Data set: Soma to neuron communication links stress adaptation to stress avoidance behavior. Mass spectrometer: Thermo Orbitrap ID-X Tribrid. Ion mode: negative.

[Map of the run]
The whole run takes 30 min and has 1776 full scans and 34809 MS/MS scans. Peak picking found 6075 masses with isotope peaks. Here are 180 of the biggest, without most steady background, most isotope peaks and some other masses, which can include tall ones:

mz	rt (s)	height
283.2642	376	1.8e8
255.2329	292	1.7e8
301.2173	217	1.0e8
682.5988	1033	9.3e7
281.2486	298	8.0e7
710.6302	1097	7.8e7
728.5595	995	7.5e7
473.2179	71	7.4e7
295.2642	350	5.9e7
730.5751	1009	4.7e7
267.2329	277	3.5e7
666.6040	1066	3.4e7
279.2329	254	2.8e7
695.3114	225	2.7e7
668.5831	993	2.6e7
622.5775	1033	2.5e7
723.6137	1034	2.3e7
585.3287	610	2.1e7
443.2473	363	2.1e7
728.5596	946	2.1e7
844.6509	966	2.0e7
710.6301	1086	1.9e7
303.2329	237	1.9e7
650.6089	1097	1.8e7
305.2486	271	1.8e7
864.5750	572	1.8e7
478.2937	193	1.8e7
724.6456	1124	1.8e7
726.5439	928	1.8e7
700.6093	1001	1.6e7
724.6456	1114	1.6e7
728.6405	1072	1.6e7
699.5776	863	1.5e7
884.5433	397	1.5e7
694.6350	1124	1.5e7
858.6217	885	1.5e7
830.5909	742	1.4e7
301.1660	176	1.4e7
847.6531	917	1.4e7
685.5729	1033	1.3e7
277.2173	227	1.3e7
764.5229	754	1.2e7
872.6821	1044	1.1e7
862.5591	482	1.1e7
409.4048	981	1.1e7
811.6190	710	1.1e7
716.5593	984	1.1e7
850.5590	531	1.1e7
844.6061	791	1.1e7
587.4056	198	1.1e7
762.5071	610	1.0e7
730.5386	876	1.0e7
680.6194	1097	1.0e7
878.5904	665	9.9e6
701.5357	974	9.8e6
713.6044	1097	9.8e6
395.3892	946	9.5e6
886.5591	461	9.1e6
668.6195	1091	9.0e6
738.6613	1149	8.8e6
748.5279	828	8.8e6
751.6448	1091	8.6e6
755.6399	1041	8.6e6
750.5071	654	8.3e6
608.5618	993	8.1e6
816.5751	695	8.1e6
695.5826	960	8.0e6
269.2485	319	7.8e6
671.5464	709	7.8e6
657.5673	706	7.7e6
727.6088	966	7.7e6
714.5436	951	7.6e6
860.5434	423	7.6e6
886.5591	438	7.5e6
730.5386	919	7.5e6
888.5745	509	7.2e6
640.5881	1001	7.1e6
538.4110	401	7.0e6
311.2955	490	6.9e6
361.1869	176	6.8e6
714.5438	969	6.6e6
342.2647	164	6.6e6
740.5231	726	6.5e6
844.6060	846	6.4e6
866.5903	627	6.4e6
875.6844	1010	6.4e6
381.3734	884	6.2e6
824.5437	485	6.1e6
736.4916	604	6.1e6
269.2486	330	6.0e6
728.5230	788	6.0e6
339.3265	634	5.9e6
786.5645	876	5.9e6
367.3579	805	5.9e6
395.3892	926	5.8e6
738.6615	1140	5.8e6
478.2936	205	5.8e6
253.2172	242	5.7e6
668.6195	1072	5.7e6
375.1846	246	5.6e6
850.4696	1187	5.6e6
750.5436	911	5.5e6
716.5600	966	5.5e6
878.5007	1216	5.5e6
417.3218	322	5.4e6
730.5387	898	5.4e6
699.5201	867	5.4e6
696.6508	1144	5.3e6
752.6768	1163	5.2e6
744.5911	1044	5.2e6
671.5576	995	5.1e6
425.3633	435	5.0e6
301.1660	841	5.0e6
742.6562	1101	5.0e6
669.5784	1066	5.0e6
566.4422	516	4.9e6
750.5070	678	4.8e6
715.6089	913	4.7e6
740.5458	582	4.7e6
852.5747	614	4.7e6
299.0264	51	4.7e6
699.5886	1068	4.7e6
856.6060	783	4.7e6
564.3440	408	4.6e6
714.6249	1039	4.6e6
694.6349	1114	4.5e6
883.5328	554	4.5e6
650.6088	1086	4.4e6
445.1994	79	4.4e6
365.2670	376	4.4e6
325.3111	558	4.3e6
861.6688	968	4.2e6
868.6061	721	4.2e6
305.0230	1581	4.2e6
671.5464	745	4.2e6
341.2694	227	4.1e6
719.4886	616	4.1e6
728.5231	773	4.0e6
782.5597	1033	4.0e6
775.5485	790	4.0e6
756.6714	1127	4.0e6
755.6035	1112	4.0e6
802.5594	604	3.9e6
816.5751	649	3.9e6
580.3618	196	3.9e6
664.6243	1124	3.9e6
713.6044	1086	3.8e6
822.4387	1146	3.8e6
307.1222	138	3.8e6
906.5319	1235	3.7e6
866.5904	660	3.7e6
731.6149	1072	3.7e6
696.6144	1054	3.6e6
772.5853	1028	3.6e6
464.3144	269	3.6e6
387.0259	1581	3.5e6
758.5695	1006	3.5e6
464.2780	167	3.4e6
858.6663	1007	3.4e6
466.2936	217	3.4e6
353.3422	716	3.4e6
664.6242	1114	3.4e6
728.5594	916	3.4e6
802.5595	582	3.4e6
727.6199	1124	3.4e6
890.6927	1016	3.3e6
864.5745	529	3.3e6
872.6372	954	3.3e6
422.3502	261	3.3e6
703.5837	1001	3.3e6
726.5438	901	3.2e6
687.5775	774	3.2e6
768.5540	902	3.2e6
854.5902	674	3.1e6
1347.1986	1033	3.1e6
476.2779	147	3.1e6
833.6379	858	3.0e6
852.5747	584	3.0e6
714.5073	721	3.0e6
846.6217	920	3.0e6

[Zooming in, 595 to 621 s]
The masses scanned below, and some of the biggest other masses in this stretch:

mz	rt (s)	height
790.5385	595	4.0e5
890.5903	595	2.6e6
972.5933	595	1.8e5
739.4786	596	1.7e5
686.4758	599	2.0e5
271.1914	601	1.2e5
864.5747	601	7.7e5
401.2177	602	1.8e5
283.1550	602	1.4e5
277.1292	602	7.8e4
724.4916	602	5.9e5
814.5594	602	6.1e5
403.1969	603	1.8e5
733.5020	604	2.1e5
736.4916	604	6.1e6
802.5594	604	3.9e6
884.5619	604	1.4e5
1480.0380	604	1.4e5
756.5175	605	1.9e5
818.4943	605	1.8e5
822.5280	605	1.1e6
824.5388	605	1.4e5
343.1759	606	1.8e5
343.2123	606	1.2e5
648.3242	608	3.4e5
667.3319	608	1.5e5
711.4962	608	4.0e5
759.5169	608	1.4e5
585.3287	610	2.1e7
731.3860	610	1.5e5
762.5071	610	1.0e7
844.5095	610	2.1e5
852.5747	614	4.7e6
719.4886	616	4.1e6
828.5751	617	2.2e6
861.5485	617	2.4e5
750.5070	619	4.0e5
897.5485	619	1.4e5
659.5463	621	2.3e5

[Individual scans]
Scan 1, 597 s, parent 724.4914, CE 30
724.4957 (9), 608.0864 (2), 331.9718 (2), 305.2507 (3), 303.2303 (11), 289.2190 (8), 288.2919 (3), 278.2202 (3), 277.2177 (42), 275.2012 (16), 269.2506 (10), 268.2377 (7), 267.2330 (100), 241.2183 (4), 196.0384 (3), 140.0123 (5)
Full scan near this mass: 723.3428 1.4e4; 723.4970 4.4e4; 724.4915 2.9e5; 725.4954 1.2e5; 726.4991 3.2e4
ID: Lipid: PE 17:1_18:3 (C40H72NO8P, [M-H]-).
Peak formulas, by exact mass: m/z 724.4957 C40H71NO8P- (precursor); m/z 277.2177 C18H29O2-; m/z 275.2012 C18H27O2-; m/z 267.2330 C17H31O2-; m/z 140.0123 C2H7NO4P-

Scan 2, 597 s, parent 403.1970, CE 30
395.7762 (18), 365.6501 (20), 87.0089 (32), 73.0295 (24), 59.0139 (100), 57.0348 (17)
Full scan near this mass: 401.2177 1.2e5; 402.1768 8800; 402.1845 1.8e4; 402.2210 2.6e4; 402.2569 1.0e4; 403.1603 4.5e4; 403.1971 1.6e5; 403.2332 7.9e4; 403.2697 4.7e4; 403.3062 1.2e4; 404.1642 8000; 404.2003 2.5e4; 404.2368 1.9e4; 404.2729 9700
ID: The ion is C19H31O9-.
Peak formulas, by exact mass: m/z 87.0089 C3H3O3-; m/z 73.0295 C3H5O2-; m/z 59.0139 C2H3O2-; m/z 57.0348 C3H5O-

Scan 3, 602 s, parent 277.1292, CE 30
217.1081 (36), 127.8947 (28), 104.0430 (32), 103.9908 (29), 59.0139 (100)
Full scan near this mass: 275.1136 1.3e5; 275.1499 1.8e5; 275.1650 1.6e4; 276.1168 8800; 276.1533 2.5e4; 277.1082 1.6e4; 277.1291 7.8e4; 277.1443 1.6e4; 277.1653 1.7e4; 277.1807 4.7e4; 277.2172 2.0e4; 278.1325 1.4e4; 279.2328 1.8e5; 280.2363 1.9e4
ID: Ion formula probably C12H21O7-. The spectrum may be mixed.
Peak formulas, by exact mass: m/z 217.1081 C10H17O5-; m/z 59.0139 C2H3O2-

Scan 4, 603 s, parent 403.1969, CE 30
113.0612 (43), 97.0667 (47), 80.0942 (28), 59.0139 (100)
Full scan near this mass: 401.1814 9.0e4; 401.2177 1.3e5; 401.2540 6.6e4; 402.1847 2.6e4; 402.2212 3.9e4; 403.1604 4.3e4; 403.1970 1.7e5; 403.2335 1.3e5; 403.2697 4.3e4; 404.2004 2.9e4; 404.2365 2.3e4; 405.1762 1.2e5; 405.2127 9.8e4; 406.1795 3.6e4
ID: The ion is C19H31O9-.
Peak formulas, by exact mass: m/z 113.0612 C6H9O2-; m/z 97.0667 C6H9O-; m/z 59.0139 C2H3O2-

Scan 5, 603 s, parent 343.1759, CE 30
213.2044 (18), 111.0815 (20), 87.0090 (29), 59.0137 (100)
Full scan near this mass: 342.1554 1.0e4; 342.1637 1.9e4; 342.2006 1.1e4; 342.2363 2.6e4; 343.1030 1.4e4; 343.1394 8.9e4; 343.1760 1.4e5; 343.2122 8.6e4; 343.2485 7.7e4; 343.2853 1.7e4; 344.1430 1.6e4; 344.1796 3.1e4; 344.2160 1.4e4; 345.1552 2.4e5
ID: The ion is C17H27O7-.
Peak formulas, by exact mass: m/z 111.0815 C7H11O-; m/z 87.0090 C3H3O3-; m/z 59.0137 C2H3O2-

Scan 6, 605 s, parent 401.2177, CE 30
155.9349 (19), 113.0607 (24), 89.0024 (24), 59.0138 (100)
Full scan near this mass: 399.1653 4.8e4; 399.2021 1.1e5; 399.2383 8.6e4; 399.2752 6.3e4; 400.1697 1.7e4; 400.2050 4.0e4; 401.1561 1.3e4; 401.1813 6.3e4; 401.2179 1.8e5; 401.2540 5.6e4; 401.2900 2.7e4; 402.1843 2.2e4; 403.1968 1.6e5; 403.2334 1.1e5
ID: The ion is C20H33O8-.
Peak formulas, by exact mass: m/z 113.0607 C6H9O2-; m/z 59.0138 C2H3O2-

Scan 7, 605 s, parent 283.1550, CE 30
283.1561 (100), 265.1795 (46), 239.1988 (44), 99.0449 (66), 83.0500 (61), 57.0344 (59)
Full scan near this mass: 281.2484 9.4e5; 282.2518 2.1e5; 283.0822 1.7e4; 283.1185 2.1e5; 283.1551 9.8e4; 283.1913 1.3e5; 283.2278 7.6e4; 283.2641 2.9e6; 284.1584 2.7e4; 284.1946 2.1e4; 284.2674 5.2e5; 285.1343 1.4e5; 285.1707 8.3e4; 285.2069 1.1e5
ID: The ion is C15H23O5-.
Peak formulas, by exact mass: m/z 283.1561 C15H23O5- (precursor); m/z 99.0449 C5H7O2-; m/z 83.0500 C5H7O-; m/z 57.0344 C3H5O-

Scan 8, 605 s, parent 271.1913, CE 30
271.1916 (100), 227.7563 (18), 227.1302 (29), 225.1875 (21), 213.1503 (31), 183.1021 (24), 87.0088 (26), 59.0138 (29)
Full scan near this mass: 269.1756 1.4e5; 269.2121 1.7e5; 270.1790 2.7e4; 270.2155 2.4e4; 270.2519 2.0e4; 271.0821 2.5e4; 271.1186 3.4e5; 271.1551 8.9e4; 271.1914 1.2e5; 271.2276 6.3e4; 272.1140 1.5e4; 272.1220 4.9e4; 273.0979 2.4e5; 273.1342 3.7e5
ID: The ion is C15H27O4-.
Peak formulas, by exact mass: m/z 271.1916 C15H27O4- (precursor); m/z 213.1503 C12H21O3-; m/z 183.1021 C10H15O3-; m/z 87.0088 C3H3O3-; m/z 59.0138 C2H3O2-

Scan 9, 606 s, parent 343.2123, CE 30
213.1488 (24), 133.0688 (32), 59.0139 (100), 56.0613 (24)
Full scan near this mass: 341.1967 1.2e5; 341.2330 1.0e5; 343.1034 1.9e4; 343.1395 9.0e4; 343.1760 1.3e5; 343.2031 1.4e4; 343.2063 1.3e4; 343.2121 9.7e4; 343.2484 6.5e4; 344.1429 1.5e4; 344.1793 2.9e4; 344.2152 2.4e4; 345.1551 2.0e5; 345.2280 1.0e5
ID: The ion is C18H31O6-.
Peak formulas, by exact mass: m/z 213.1488 C12H21O3-; m/z 59.0139 C2H3O2-

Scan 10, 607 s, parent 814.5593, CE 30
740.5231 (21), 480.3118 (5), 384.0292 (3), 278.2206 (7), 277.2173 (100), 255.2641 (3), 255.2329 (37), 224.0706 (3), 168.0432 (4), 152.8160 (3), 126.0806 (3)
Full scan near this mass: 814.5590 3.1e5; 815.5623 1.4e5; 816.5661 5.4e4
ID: Level 3: PC 16:0_18:3 | C42H78NO8P | [M+CH3COO]-.
Peak formulas, by exact mass: m/z 740.5231 C41H75NO8P-; m/z 277.2173 C18H29O2-; m/z 255.2329 C16H31O2-

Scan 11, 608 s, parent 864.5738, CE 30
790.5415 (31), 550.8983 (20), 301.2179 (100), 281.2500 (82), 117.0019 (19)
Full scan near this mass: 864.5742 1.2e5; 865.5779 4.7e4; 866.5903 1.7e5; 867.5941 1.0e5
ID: Fragments are those of a phosphatidylcholine. Mass fits PC 18:1_20:5, C46H80NO8P, as [M+CH3COO]-.
Peak formulas, by exact mass: m/z 790.5415 C45H77NO8P-; m/z 301.2179 C20H29O2-

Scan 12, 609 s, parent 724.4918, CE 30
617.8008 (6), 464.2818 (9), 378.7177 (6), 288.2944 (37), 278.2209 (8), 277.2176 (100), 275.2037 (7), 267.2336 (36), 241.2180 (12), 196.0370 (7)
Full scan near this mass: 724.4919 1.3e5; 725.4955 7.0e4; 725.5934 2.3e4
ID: phosphatidylethanolamine; PE 17:1_18:3; C40H72NO8P; [M-H]-.
Peak formulas, by exact mass: m/z 277.2176 C18H29O2-; m/z 267.2336 C17H31O2-; m/z 241.2180 C15H29O2-

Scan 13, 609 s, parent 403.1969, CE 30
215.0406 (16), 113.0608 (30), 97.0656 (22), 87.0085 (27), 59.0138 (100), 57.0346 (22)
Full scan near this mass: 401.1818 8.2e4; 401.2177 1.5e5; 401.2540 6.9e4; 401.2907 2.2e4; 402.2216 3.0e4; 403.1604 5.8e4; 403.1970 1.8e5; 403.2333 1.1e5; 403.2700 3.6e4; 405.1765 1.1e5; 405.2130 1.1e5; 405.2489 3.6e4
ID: The ion is C19H31O9-.
Peak formulas, by exact mass: m/z 215.0406 C5H11O9-; m/z 113.0608 C6H9O2-; m/z 97.0656 C6H9O-; m/z 87.0085 C3H3O3-; m/z 59.0138 C2H3O2-; m/z 57.0346 C3H5O-

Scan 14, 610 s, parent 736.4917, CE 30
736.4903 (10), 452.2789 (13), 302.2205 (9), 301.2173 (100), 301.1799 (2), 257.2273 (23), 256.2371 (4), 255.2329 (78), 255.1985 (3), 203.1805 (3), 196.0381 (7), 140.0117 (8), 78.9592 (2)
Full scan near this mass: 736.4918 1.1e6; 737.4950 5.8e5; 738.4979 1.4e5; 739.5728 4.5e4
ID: The fragments point to phosphatidylethanolamine: PE 16:0_20:5, C41H72NO8P, [M-H]-.
Peak formulas, by exact mass: m/z 736.4903 C41H71NO8P- (precursor); m/z 452.2789 C21H43NO7P-; m/z 301.2173 C20H29O2-; m/z 257.2273 C19H29-; m/z 255.2329 C16H31O2-; m/z 196.0381 C5H11NO5P-; m/z 140.0117 C2H7NO4P-

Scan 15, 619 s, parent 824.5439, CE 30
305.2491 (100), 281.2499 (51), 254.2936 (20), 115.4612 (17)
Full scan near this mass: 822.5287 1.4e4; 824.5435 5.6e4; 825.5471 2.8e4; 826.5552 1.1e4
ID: Tentatively the lipid PS 39:4 (C45H80NO10P, [M-H]-).
Peak formulas, by exact mass: m/z 305.2491 C20H33O2-

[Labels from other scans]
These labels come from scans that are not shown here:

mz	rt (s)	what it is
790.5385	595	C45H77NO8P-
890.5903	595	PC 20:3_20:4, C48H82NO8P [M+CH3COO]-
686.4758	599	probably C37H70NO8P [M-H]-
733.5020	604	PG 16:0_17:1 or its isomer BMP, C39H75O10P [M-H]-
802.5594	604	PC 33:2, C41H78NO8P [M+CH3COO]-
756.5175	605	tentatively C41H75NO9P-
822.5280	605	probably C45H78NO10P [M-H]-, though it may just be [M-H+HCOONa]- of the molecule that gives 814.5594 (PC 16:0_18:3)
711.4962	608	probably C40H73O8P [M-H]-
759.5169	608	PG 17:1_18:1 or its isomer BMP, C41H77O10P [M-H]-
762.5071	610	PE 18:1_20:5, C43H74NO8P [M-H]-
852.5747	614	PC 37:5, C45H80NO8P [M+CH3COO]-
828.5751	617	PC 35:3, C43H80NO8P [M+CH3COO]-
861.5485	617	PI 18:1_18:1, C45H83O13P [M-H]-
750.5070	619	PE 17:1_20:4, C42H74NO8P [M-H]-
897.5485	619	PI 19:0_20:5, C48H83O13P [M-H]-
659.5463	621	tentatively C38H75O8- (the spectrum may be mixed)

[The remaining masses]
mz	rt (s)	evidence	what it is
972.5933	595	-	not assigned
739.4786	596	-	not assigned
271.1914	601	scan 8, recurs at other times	C15H27O4- (perhaps background, or a peak's tail)
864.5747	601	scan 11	PC 18:1_20:5, C46H80NO8P [M+CH3COO]-
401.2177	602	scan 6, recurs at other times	C20H33O8- (perhaps background, or a peak's tail)
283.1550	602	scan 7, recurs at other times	C15H23O5- (perhaps background, or a peak's tail)
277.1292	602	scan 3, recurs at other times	tentatively C12H21O7- (the spectrum may be mixed) (perhaps background, or a peak's tail)
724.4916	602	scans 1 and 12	PE 17:1_18:3, C40H72NO8P [M-H]-
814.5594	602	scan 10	PC 16:0_18:3, C42H78NO8P [M+CH3COO]-
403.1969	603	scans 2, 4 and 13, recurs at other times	C19H31O9- (perhaps background, or a peak's tail)
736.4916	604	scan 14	PE 16:0_20:5, C41H72NO8P [M-H]-
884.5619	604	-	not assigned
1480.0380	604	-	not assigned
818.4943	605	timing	probably [M-H+CH3COONa]- of the molecule that gives 736.4916 (PE 16:0_20:5)
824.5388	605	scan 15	tentatively PS 39:4, C45H80NO10P [M-H]-
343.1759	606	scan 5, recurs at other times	C17H27O7- (perhaps background, or a peak's tail)
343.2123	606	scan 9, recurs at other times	C18H31O6- (perhaps background, or a peak's tail)
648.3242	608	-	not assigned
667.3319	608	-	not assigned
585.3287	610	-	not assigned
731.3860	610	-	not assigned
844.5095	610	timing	probably [M-H+CH3COONa]- of the molecule that gives 762.5071 (PE 18:1_20:5)
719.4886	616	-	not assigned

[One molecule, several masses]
- At 604 s, 2 masses probably come from one molecule, PE 16:0_20:5 (C41H72NO8P): 736.4916 [M-H]- and 818.4943 [M-H+CH3COONa]-.
- At 610 s, 2 masses probably come from one molecule, PE 18:1_20:5 (C43H74NO8P): 762.5071 [M-H]- and 844.5095 [M-H+CH3COONa]-.